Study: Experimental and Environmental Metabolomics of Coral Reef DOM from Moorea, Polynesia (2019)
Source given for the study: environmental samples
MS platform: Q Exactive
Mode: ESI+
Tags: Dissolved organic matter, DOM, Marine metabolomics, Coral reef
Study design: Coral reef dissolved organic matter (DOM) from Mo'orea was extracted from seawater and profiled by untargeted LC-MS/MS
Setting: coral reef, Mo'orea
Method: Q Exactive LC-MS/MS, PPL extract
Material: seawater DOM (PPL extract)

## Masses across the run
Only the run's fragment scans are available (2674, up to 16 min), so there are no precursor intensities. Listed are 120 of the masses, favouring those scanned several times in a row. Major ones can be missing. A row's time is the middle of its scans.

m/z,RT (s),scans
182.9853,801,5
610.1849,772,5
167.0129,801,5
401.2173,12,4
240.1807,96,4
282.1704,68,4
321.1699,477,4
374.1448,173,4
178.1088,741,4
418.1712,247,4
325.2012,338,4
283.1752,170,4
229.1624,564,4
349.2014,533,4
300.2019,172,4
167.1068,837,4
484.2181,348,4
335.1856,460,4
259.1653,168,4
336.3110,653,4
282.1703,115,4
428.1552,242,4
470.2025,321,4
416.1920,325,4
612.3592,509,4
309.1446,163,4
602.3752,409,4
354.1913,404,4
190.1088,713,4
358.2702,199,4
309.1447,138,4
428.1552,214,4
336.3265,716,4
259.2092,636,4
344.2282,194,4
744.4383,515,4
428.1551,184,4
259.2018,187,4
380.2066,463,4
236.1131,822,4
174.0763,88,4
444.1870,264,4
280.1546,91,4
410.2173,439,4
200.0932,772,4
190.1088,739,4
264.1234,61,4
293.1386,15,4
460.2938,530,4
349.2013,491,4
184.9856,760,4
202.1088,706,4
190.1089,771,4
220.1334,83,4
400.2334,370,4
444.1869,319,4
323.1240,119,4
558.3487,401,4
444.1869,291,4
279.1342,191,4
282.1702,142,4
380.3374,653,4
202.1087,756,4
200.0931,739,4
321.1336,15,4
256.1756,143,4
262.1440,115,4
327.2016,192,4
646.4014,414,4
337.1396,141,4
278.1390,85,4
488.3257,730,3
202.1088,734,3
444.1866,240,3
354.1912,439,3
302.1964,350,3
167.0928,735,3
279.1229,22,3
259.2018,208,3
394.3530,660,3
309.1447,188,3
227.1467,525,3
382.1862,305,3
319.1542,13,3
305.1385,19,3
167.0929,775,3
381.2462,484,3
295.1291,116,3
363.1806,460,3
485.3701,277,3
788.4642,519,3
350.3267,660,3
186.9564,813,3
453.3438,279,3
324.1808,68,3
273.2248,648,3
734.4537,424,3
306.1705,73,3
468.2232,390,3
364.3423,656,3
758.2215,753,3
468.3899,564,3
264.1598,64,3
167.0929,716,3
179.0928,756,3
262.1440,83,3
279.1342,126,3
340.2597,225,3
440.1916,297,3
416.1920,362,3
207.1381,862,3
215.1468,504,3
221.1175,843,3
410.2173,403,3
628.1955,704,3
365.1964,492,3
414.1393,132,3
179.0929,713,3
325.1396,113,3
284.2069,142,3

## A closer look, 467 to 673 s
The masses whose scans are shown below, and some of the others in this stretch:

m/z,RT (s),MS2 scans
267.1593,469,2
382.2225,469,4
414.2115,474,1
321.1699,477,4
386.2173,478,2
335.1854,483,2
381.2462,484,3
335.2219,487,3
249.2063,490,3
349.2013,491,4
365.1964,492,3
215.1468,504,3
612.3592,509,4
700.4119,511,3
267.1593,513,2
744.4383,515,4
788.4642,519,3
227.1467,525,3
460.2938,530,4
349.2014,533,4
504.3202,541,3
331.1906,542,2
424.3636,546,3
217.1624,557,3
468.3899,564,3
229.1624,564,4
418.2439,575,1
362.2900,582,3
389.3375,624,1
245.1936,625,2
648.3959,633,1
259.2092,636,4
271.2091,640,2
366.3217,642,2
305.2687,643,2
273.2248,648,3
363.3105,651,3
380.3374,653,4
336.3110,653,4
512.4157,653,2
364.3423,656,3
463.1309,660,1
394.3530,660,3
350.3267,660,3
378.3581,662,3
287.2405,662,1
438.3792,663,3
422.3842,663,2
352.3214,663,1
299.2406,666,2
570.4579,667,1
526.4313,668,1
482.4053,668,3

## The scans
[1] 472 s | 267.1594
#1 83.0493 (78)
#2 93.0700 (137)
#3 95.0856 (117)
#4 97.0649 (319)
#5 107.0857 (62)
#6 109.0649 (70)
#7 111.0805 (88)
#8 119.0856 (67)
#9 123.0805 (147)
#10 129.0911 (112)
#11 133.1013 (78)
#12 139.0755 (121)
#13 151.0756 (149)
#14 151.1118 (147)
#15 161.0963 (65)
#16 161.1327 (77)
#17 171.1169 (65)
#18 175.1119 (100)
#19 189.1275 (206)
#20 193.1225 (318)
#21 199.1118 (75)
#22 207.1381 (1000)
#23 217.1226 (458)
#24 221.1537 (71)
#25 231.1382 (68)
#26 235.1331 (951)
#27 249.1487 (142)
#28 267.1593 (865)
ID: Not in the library, but it fragments like Methyl jasmonate (CCC=CCC1C(=O)CCC1CC(=O)OC) offset by +42.0106 = +C2H2O. Formula C15H22O4, [M+H]+. The formula is firmer than the structure.
Fragment ions:
  83.0493: C5H7O+
  93.0700: C7H9+
  95.0856: C7H11+
  97.0649: C6H9O+
  107.0857: C8H11+
  109.0649: C7H9O+
  111.0805: C7H11O+
  119.0856: C9H11+
  123.0805: C8H11O+
  133.1013: C10H13+
  139.0755: C8H11O2+
  151.0756: C9H11O2+
  151.1118: C10H15O+
  161.0963: C11H13O+
  161.1327: C12H17+
  175.1119: C12H15O+ (C3H8O3 lost)
  189.1275: C13H17O+ (C2H6O3 lost)
  193.1225: C12H17O2+ (C3H6O2 lost)
  207.1381: C13H19O2+ (C2H4O2 lost)
  217.1226: C14H17O2+
  231.1382: C15H19O2+ (2 H2O lost)
  235.1331: C14H19O3+ (CH4O lost)
  249.1487: C15H21O3+ (H2O lost)
  267.1593: C15H23O4+ precursor

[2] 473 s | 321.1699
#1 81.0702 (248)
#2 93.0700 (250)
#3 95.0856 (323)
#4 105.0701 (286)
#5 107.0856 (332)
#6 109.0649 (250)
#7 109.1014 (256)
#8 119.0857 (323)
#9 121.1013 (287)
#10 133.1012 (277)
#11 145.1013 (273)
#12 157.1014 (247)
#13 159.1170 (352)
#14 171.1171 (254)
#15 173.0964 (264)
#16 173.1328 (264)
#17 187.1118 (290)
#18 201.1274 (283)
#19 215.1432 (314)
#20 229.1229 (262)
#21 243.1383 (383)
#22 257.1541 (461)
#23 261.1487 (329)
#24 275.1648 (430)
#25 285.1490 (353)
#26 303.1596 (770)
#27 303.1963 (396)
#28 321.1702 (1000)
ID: C18H25O5+; most likely C18H24O5 as [M+H]+. No structure assigned. Confidence 0.91.
Fragment ions:
  81.0702: C6H9+
  93.0700: C7H9+
  95.0856: C7H11+
  105.0701: C8H9+
  107.0856: C8H11+
  109.0649: C7H9O+
  109.1014: C8H13+
  119.0857: C9H11+
  121.1013: C9H13+
  133.1012: C10H13+
  145.1013: C11H13+
  157.1014: C12H13+
  159.1170: C12H15+
  171.1171: C13H15+
  173.0964: C12H13O+
  173.1328: C13H17+
  187.1118: C13H15O+
  201.1274: C14H17O+
  215.1432: C15H19O+
  229.1229: C15H17O2+ (C3H8O3 lost)
  243.1383: C16H19O2+ (C2H6O3 lost)
  257.1541: C17H21O2+ (CH2O2 + H2O lost)
  261.1487: C16H21O3+ (C2H4O2 lost)
  275.1648: C17H23O3+ (CH2O2 lost)
  285.1490: C18H21O3+ (2 H2O lost)
  303.1596: C18H23O4+ (H2O lost)
  321.1702: C18H25O5+ precursor

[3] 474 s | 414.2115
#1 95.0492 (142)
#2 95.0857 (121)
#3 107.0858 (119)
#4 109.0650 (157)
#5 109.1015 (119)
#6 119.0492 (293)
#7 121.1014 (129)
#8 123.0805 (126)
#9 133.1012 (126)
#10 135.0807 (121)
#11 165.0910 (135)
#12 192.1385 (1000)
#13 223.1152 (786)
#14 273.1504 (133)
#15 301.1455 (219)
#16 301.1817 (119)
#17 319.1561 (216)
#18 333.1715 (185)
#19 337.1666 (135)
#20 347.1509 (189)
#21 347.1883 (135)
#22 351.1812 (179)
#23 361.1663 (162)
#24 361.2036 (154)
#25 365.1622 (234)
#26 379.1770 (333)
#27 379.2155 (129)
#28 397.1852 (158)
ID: The ion is C20H32NO8+. Confidence 0.99.
Fragment ions:
  95.0492: C6H7O+
  95.0857: C7H11+
  107.0858: C8H11+
  109.0650: C7H9O+
  109.1015: C8H13+
  119.0492: C8H7O+
  121.1014: C9H13+
  123.0805: C8H11O+
  133.1012: C10H13+
  135.0807: C9H11O+
  165.0910: C10H13O2+
  192.1385: C12H18NO+
  351.1812: C19H27O6+ (CH5NO2 lost)
  397.1852: C20H29O8+ (NH3 lost)

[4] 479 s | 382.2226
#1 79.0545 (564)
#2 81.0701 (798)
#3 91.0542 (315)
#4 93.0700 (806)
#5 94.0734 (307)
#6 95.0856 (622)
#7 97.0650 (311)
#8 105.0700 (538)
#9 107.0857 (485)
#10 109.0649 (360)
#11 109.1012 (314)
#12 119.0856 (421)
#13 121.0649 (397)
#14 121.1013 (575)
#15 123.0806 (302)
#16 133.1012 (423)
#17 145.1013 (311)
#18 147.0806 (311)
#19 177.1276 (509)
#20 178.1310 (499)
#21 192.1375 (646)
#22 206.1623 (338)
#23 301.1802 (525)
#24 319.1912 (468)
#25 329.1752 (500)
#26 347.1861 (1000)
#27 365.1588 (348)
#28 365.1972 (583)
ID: The ion is C20H32NO6+. Confidence 1.00.
Fragment ions:
  79.0545: C6H7+
  81.0701: C6H9+
  91.0542: C7H7+
  93.0700: C7H9+
  95.0856: C7H11+
  97.0650: C6H9O+
  105.0700: C8H9+
  107.0857: C8H11+
  109.0649: C7H9O+
  109.1012: C8H13+
  119.0856: C9H11+
  121.0649: C8H9O+
  121.1013: C9H13+
  123.0806: C8H11O+
  133.1012: C10H13+
  145.1013: C11H13+
  147.0806: C10H11O+
  177.1276: C12H17O+
  192.1375: C12H18NO+
  301.1802: C19H25O3+
  319.1912: C19H27O4+ (CH5NO2 lost)
  329.1752: C20H25O4+ (2 H2O + NH3 lost)
  347.1861: C20H27O5+ (H2O + NH3 lost)
  365.1972: C20H29O6+ (NH3 lost)

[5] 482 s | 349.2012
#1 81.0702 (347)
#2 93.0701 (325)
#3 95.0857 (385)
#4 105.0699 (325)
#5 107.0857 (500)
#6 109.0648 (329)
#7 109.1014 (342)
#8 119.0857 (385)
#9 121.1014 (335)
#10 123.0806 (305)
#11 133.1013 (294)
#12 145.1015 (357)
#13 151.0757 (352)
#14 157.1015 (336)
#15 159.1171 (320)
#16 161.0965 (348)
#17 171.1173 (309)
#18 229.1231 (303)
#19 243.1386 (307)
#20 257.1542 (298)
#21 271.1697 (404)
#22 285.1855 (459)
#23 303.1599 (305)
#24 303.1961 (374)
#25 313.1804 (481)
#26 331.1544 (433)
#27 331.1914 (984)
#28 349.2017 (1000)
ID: C20H29O5+; most likely C20H28O5 as [M+H]+. No structure assigned. Confidence 0.89.
Fragment ions:
  81.0702: C6H9+
  93.0701: C7H9+
  95.0857: C7H11+
  105.0699: C8H9+
  107.0857: C8H11+
  109.0648: C7H9O+
  109.1014: C8H13+
  119.0857: C9H11+
  121.1014: C9H13+
  123.0806: C8H11O+
  133.1013: C10H13+
  145.1015: C11H13+
  151.0757: C9H11O2+
  157.1015: C12H13+
  159.1171: C12H15+
  161.0965: C11H13O+
  171.1173: C13H15+
  229.1231: C15H17O2+
  243.1386: C16H19O2+
  257.1542: C17H21O2+ (C3H8O3 lost)
  271.1697: C18H23O2+ (C2H6O3 lost)
  285.1855: C19H25O2+ (CH2O2 + H2O lost)
  303.1599: C18H23O4+ (C2H6O lost)
  303.1961: C19H27O3+ (CH2O2 lost)
  313.1804: C20H25O3+ (2 H2O lost)
  331.1914: C20H27O4+ (H2O lost)
  349.2017: C20H29O5+ precursor

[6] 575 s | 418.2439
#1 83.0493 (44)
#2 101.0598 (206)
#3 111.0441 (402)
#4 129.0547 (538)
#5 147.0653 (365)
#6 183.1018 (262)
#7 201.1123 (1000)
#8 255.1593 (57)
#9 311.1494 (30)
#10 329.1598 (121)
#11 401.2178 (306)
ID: C20H32O8, [M+NH4]+: (AA-BD)2 cylic or an isomer (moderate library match). O=C1CCCCC(=O)OCCCCOC(=O)CCCCC(=O)OCCCCO1.
Fragment ions:
  83.0493: C5H7O+
  101.0598: C5H9O2+
  111.0441: C6H7O2+
  129.0547: C6H9O3+
  147.0653: C6H11O4+
  183.1018: C10H15O3+
  201.1123: C10H17O4+
  255.1593: C14H23O4+
  401.2178: C20H33O8+ (NH3 lost)

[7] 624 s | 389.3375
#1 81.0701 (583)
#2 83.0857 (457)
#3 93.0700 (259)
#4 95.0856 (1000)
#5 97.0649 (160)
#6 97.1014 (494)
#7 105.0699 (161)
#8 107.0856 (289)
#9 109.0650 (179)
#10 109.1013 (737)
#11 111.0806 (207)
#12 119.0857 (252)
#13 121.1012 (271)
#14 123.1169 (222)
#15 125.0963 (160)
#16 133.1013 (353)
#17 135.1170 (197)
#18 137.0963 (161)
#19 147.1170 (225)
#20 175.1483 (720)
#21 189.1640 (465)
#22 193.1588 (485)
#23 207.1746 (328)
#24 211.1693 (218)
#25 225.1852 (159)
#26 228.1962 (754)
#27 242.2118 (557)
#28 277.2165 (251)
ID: Tentative formulas, best first: C21H45N2O4+ 0.61. Assuming C21H45N2O4+: fragments: 242.2118 C14H28NO2+, 228.1962 C13H26NO2+, 211.1693 C13H23O2+, 207.1746 C14H23O+, 193.1588 C13H21O+, 189.1640 C14H21+, 175.1483 C13H19+, 147.1170 C11H15+, 137.0963 C9H13O+, 135.1170 C10H15+, 133.1013 C10H13+, 125.0963 C8H13O+, 123.1169 C9H15+, 121.1012 C9H13+, 119.0857 C9H11+, 111.0806 C7H11O+, 109.1013 C8H13+, 109.0650 C7H9O+, 107.0856 C8H11+, 105.0699 C8H9+, 97.1014 C7H13+, 97.0649 C6H9O+, 95.0856 C7H11+, 93.0700 C7H9+, 83.0857 C6H11+, 81.0701 C6H9+.

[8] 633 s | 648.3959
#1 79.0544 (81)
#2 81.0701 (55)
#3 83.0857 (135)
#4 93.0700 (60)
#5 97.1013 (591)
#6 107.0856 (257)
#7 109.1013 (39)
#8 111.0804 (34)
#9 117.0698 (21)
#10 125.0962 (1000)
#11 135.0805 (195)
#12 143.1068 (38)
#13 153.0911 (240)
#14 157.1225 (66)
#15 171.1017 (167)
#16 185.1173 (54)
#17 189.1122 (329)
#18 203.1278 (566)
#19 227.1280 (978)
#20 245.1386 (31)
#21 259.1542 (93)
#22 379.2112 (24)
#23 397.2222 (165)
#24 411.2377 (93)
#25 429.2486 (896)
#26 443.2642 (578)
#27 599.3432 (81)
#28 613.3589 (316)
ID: C32H58NO12+; most likely C32H54O12 as [M+NH4]+. No structure assigned. Confidence 0.88.
Fragment ions:
  79.0544: C6H7+
  81.0701: C6H9+
  83.0857: C6H11+
  93.0700: C7H9+
  97.1013: C7H13+
  107.0856: C8H11+
  125.0962: C8H13O+
  135.0805: C9H11O+
  153.0911: C9H13O2+
  157.1225: C9H17O2+
  171.1017: C9H15O3+
  185.1173: C10H17O3+
  189.1122: C9H17O4+
  203.1278: C10H19O4+
  227.1280: C12H19O4+
  259.1542: C13H23O5+
  397.2222: C21H33O7+
  411.2377: C22H35O7+
  429.2486: C22H37O8+
  443.2642: C23H39O8+
  599.3432: C31H51O11+
  613.3589: C32H53O11+ (H2O + NH3 lost)

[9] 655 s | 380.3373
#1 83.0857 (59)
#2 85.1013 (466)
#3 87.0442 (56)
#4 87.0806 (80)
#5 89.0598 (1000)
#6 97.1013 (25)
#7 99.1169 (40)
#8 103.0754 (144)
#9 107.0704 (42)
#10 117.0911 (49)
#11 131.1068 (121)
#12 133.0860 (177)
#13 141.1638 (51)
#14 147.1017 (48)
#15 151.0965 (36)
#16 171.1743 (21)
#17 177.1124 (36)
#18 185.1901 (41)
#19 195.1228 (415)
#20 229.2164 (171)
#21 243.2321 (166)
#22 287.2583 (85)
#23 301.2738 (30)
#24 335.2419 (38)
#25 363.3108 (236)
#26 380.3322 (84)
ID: [M+NH4]+ of C20H42O5: 3,6,9,12-Tetraoxatetracosan-1-ol, CCCCCCCCCCCCOCCOCCOCCOCCO, or an isomer much like it. Confidence 0.90. Class: Organooxygen compounds.
Fragment ions:
  83.0857: C6H11+
  85.1013: C6H13+
  87.0442: C4H7O2+
  87.0806: C5H11O+
  99.1169: C7H15+
  103.0754: C5H11O2+
  107.0704: C4H11O3+
  117.0911: C6H13O2+
  131.1068: C7H15O2+
  141.1638: C10H21+
  147.1017: C7H15O3+
  185.1901: C12H25O+
  195.1228: C8H19O5+
  287.2583: C17H35O3+
  363.3108: C20H43O5+ (NH3 lost)
Possible structures for C20H42O5 [M+NH4]+ (probability):
  0.32 3,6,9,12-Tetraoxatetracosan-1-ol, CCCCCCCCCCCCOCCOCCOCCOCCO
  0.07 CCCCCCCCCCOCCOCCOCC(C)OCC(C)O (in silico)
  0.61 not listed

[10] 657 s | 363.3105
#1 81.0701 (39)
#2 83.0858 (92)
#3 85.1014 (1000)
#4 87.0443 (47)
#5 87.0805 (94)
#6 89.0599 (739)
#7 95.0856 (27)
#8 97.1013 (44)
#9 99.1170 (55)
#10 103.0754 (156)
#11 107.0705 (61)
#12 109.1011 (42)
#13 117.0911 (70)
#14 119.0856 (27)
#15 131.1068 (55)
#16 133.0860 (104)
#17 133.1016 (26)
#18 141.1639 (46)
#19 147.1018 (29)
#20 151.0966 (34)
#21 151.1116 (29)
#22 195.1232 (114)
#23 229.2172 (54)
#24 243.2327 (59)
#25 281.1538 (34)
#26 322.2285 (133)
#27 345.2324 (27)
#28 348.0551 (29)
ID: Elutes with scan 9, and together they fit one molecule, C20H42O5, as [M+NH4]+ there and [M+H]+ here. That would make the ion C20H43O5+.
Fragment ions:
  83.0858: C6H11+
  85.1014: C6H13+
  87.0443: C4H7O2+
  87.0805: C5H11O+
  97.1013: C7H13+
  99.1170: C7H15+
  103.0754: C5H11O2+
  107.0705: C4H11O3+
  109.1011: C8H13+
  117.0911: C6H13O2+
  131.1068: C7H15O2+
  141.1639: C10H21+
  195.1232: C8H19O5+
  229.2172: C14H29O2+
  243.2327: C15H31O2+

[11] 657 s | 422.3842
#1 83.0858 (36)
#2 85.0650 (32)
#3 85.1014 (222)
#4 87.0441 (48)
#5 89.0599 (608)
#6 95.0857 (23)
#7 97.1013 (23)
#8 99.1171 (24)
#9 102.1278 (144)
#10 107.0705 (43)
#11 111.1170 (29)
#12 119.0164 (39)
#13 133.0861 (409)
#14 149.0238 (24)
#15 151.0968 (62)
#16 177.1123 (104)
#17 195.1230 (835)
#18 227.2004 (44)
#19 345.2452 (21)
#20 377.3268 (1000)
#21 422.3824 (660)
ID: C23H52NO5+; most likely C23H48O5 as [M+NH4]+. No structure assigned. Confidence 0.97. Class: Organooxygen compounds.
Fragment ions:
  85.1014: C6H13+
  87.0441: C4H7O2+
  107.0705: C4H11O3+
  151.0968: C6H15O4+
  195.1230: C8H19O5+
  227.2004: C14H27O2+
  377.3268: C21H45O5+ (C2H7N lost)
  422.3824: C23H52NO5+ precursor
Possible structures for C23H48O5 [M+NH4]+ (probability):
  0.45 2-[2-[2-(2-pentadecoxyethoxy)ethoxy]ethoxy]ethanol, CCCCCCCCCCCCCCCOCCOCCOCCOCCO
  0.03 CCCCCCCCCCCC(C)CCOCCOCCOCCOCCO (in silico)
  0.52 not listed

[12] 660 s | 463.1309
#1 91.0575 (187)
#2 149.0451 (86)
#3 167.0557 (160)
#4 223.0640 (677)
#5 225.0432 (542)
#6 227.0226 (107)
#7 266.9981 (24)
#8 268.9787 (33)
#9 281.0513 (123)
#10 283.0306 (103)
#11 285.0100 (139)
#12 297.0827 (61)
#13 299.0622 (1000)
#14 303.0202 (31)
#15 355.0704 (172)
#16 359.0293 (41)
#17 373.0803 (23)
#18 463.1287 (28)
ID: Level 2: C23H25F3N2O5S | [M+H-2H2O]+ | CC1CN(c2ccc(OC(F)(F)F)cc2)CC(C)N1S(=O)(=O)c1cccc2c1CC(C(=O)O)C2.
Fragment ions:
  91.0575: C4H11S+
  283.0306: C15H9NO3S+•
  297.0827: C20H10FN2+
  299.0622: C16H9F2N2O2+
  303.0202: C15H6F3N2S+
  359.0293: C17H9F2N2O3S+
  373.0803: C19H12F3N2O3+ (C4H10S lost)
  463.1287: C23H22F3N2O3S+ precursor

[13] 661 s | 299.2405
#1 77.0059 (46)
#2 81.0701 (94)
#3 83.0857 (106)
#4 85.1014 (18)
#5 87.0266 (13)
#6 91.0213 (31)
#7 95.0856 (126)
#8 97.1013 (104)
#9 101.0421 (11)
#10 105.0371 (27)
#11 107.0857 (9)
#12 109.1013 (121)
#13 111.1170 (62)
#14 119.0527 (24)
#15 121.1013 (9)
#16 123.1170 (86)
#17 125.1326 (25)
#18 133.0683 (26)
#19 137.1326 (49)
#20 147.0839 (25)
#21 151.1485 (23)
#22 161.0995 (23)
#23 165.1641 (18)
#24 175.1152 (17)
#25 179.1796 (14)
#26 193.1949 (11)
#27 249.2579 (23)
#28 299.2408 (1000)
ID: C18H35OS+; most likely C18H34OS as [M+H]+. No structure assigned. Confidence 0.91.
Fragment ions:
  77.0059: C2H5OS+
  81.0701: C6H9+
  83.0857: C6H11+
  85.1014: C6H13+
  87.0266: C4H7S+
  91.0213: C3H7OS+
  95.0856: C7H11+
  97.1013: C7H13+
  101.0421: C5H9S+
  105.0371: C4H9OS+
  107.0857: C8H11+
  109.1013: C8H13+
  111.1170: C8H15+
  119.0527: C5H11OS+
  121.1013: C9H13+
  123.1170: C9H15+
  125.1326: C9H17+
  133.0683: C6H13OS+
  137.1326: C10H17+
  147.0839: C7H15OS+
  151.1485: C11H19+
  161.0995: C8H17OS+
  165.1641: C12H21+
  175.1152: C9H19OS+
  179.1796: C13H23+
  193.1949: C14H25+
  249.2579: C18H33+ (H2OS lost)
  299.2408: C18H35OS+ precursor

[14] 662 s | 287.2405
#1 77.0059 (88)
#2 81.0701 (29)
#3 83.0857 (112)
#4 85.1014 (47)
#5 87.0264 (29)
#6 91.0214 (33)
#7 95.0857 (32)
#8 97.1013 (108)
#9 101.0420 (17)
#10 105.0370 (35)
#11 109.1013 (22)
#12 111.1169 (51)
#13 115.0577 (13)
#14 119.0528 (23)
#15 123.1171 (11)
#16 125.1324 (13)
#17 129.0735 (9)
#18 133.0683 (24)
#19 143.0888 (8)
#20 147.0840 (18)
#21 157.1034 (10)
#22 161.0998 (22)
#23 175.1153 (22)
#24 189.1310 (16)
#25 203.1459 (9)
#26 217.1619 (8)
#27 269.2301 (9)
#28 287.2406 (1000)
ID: C17H35OS+; most likely C17H34OS as [M+H]+. No structure assigned. Confidence 0.95.
Fragment ions:
  77.0059: C2H5OS+
  81.0701: C6H9+
  83.0857: C6H11+
  85.1014: C6H13+
  87.0264: C4H7S+
  91.0214: C3H7OS+
  95.0857: C7H11+
  97.1013: C7H13+
  101.0420: C5H9S+
  105.0370: C4H9OS+
  109.1013: C8H13+
  111.1169: C8H15+
  115.0577: C6H11S+
  119.0528: C5H11OS+
  123.1171: C9H15+
  125.1324: C9H17+
  129.0735: C7H13S+
  133.0683: C6H13OS+
  143.0888: C8H15S+
  147.0840: C7H15OS+
  161.0998: C8H17OS+
  175.1153: C9H19OS+
  189.1310: C10H21OS+ (C7H14 lost)
  203.1459: C11H23OS+ (C6H12 lost)
  217.1619: C12H25OS+ (C5H10 lost)
  269.2301: C17H33S+ (H2O lost)
  287.2406: C17H35OS+ precursor

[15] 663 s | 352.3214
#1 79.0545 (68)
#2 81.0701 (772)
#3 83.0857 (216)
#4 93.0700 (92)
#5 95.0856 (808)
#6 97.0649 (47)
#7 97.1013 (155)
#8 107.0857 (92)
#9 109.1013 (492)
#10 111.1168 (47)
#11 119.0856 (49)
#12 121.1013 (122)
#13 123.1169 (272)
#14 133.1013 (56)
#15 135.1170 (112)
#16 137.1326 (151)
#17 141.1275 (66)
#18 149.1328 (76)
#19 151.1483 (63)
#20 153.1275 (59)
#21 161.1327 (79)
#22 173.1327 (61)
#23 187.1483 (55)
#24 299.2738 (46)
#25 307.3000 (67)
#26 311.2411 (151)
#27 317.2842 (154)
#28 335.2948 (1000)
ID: The ion is C22H42NO2+. Confidence 1.00.
Fragment ions:
  79.0545: C6H7+
  81.0701: C6H9+
  83.0857: C6H11+
  93.0700: C7H9+
  95.0856: C7H11+
  97.0649: C6H9O+
  97.1013: C7H13+
  107.0857: C8H11+
  109.1013: C8H13+
  111.1168: C8H15+
  119.0856: C9H11+
  121.1013: C9H13+
  123.1169: C9H15+
  133.1013: C10H13+
  135.1170: C10H15+
  137.1326: C10H17+
  141.1275: C9H17O+
  149.1328: C11H17+
  151.1483: C11H19+
  153.1275: C10H17O+
  161.1327: C12H17+
  173.1327: C13H17+
  187.1483: C14H19+
  299.2738: C22H35+ (2 H2O + NH3 lost)
  307.3000: C21H39O+ (CH3NO lost)
  317.2842: C22H37O+ (H2O + NH3 lost)
  335.2948: C22H39O2+ (NH3 lost)

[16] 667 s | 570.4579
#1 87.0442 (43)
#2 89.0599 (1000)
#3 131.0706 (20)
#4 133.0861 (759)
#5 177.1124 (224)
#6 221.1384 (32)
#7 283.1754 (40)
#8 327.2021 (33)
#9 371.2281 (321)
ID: C29H64NO9+; most likely C29H60O9 as [M+NH4]+. No structure assigned. Confidence 0.96. Class: Organooxygen compounds.
Fragment ions:
  87.0442: C4H7O2+
  89.0599: C4H9O2+
  133.0861: C6H13O3+
  177.1124: C8H17O4+
  371.2281: C16H35O9+
Possible structures for C29H60O9 [M+NH4]+ (probability):
  0.26 CCCCCCCCCCCC(C)OCCOCCOCCOCCOCCOCCOCCOCCO
  0.14 CCCCCCCCCCCCCOCCOCCOCCOCCOCCOCCOCCOCCO
  0.04 CCCCCCCCCCC(CC)OCCOCCOCCOCCOCCOCCOCCOCCO (in silico)
  0.03 CCCCCCC(CCCCCC)OCCOCCOCCOCCOCCOCCOCCOCCO (in silico)
  0.53 not listed

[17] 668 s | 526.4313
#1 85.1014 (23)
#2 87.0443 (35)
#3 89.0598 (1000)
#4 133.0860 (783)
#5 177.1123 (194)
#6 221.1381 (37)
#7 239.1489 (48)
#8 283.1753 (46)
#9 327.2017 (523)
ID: C27H60NO8+; most likely C27H56O8 as [M+NH4]+. No structure assigned. Confidence 0.99. Class: Organooxygen compounds.
Fragment ions:
  239.1489: C10H23O6+
  283.1753: C12H27O7+
  327.2017: C14H31O8+
Possible structures for C27H56O8 [M+NH4]+ (probability):
  0.19 CCCCCCCCCCCCCOCCOCCOCCOCCOCCOCCOCCO
  0.10 CCCCCCCCCCCC(C)OCCOCCOCCOCCOCCOCCOCCO (in silico)
  0.71 not listed

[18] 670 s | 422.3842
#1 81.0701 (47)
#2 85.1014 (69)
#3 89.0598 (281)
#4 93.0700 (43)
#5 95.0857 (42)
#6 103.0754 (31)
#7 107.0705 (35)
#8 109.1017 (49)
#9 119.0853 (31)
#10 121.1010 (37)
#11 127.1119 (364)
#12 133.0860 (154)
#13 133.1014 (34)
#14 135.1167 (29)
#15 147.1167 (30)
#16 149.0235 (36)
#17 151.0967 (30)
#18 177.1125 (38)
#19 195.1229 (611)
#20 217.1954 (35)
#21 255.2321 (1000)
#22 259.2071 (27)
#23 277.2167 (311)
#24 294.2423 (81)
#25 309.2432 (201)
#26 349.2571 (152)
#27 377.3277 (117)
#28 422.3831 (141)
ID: The ion is C23H52NO5+. This scan alone may not settle the call.

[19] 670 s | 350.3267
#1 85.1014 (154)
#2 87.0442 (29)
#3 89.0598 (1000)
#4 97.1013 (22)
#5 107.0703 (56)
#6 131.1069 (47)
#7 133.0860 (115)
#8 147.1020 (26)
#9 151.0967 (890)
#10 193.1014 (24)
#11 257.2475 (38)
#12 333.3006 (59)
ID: Tentatively 2-[2-(2-tridecoxyethoxy)ethoxy]ethanol, CCCCCCCCCCCCCOCCOCCOCCO or a related isomer (C19H40O4, [M+NH4]+). Confidence 0.55. Class: Organooxygen compounds.
Fragment ions:
  85.1014: C6H13+
  107.0703: C4H11O3+
  131.1069: C7H15O2+
  151.0967: C6H15O4+
  333.3006: C19H41O4+ (NH3 lost)

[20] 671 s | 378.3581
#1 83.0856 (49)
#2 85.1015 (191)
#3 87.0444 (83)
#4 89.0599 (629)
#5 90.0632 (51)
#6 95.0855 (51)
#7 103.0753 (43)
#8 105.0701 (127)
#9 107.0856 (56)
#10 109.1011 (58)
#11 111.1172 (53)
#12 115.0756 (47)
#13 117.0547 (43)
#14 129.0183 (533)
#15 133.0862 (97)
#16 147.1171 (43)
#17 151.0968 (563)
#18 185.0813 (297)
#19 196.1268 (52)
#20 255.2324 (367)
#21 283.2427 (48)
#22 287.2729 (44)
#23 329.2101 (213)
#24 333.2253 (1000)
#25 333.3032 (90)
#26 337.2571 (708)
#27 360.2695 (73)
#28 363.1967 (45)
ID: Best ion formula, uncertain: C21H48NO4+.

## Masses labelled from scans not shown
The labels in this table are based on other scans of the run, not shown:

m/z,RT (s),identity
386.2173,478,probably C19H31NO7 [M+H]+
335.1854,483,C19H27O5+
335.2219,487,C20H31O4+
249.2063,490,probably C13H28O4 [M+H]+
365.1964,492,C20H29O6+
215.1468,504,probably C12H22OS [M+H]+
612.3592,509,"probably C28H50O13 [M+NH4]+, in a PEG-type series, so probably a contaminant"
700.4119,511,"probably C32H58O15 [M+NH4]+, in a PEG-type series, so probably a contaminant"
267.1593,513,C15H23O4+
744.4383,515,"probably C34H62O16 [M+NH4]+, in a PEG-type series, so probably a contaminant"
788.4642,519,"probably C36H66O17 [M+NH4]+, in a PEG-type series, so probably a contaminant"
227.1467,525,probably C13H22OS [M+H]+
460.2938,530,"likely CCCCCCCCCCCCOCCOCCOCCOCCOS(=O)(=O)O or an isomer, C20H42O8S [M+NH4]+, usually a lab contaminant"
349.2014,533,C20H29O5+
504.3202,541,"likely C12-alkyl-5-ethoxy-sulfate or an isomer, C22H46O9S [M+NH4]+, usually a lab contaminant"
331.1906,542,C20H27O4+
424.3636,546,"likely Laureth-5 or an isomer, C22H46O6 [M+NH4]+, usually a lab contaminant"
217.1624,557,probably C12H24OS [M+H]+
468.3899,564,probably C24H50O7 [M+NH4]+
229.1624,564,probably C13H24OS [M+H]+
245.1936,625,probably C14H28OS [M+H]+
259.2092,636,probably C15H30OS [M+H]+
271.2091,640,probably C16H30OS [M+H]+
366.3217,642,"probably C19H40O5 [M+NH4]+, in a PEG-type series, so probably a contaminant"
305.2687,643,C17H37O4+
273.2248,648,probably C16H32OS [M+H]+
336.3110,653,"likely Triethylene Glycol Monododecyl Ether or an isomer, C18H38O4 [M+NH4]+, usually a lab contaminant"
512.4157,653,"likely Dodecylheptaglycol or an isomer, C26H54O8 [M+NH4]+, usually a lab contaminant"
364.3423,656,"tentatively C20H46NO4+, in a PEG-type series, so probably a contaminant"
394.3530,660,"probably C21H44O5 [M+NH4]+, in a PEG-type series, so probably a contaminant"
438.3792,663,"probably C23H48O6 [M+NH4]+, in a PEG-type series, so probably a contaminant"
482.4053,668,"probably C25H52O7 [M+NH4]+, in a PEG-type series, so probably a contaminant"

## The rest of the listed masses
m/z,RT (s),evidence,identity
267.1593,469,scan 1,probably C15H22O4 [M+H]+
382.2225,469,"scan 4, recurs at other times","C20H32NO6+ (perhaps background, or a peak's tail)"
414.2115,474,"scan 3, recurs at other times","C20H32NO8+ (perhaps background, or a peak's tail)"
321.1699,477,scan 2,probably C18H24O5 [M+H]+
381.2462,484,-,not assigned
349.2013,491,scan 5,probably C20H28O5 [M+H]+
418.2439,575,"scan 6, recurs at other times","tentatively (AA-BD)2 cylic or an isomer, C20H32O8 [M+NH4]+, usually a lab contaminant (perhaps background, or a peak's tail)"
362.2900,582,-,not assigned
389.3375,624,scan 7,not assigned
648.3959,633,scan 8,probably C32H54O12 [M+NH4]+
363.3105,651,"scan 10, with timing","probably [M+H]+ of the molecule that gives 380.3374 (3,6,9,12-Tetraoxatetracosan-1-ol or an isomer), usually a lab contaminant"
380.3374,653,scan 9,"3,6,9,12-Tetraoxatetracosan-1-ol or an isomer, C20H42O5 [M+NH4]+, usually a lab contaminant"
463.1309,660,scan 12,"putatively CC1CN(c2ccc(OC(F)(F)F)cc2)CC(C)N1S(=O)(=O)c1cccc2c1CC(C(=O)O)C2, C23H25F3N2O5S [M+H-2H2O]+"
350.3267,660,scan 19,"tentatively 2-[2-(2-tridecoxyethoxy)ethoxy]ethanol or an isomer, C19H40O4 [M+NH4]+, usually a lab contaminant"
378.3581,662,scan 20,tentatively C21H48NO4+
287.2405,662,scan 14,probably C17H34OS [M+H]+
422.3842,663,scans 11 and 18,probably C23H48O5 [M+NH4]+
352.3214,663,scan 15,C22H42NO2+
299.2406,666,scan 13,probably C18H34OS [M+H]+
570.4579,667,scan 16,"probably C29H60O9 [M+NH4]+, in a PEG-type series, so probably a contaminant"
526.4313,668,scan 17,"probably C27H56O8 [M+NH4]+, in a PEG-type series, so probably a contaminant"

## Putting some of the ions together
- At 653 s, 2 masses probably come from one molecule, 3,6,9,12-Tetraoxatetracosan-1-ol or an isomer (C20H42O5), usually a lab contaminant: 380.3374 [M+NH4]+ and 363.3105 [M+H]+.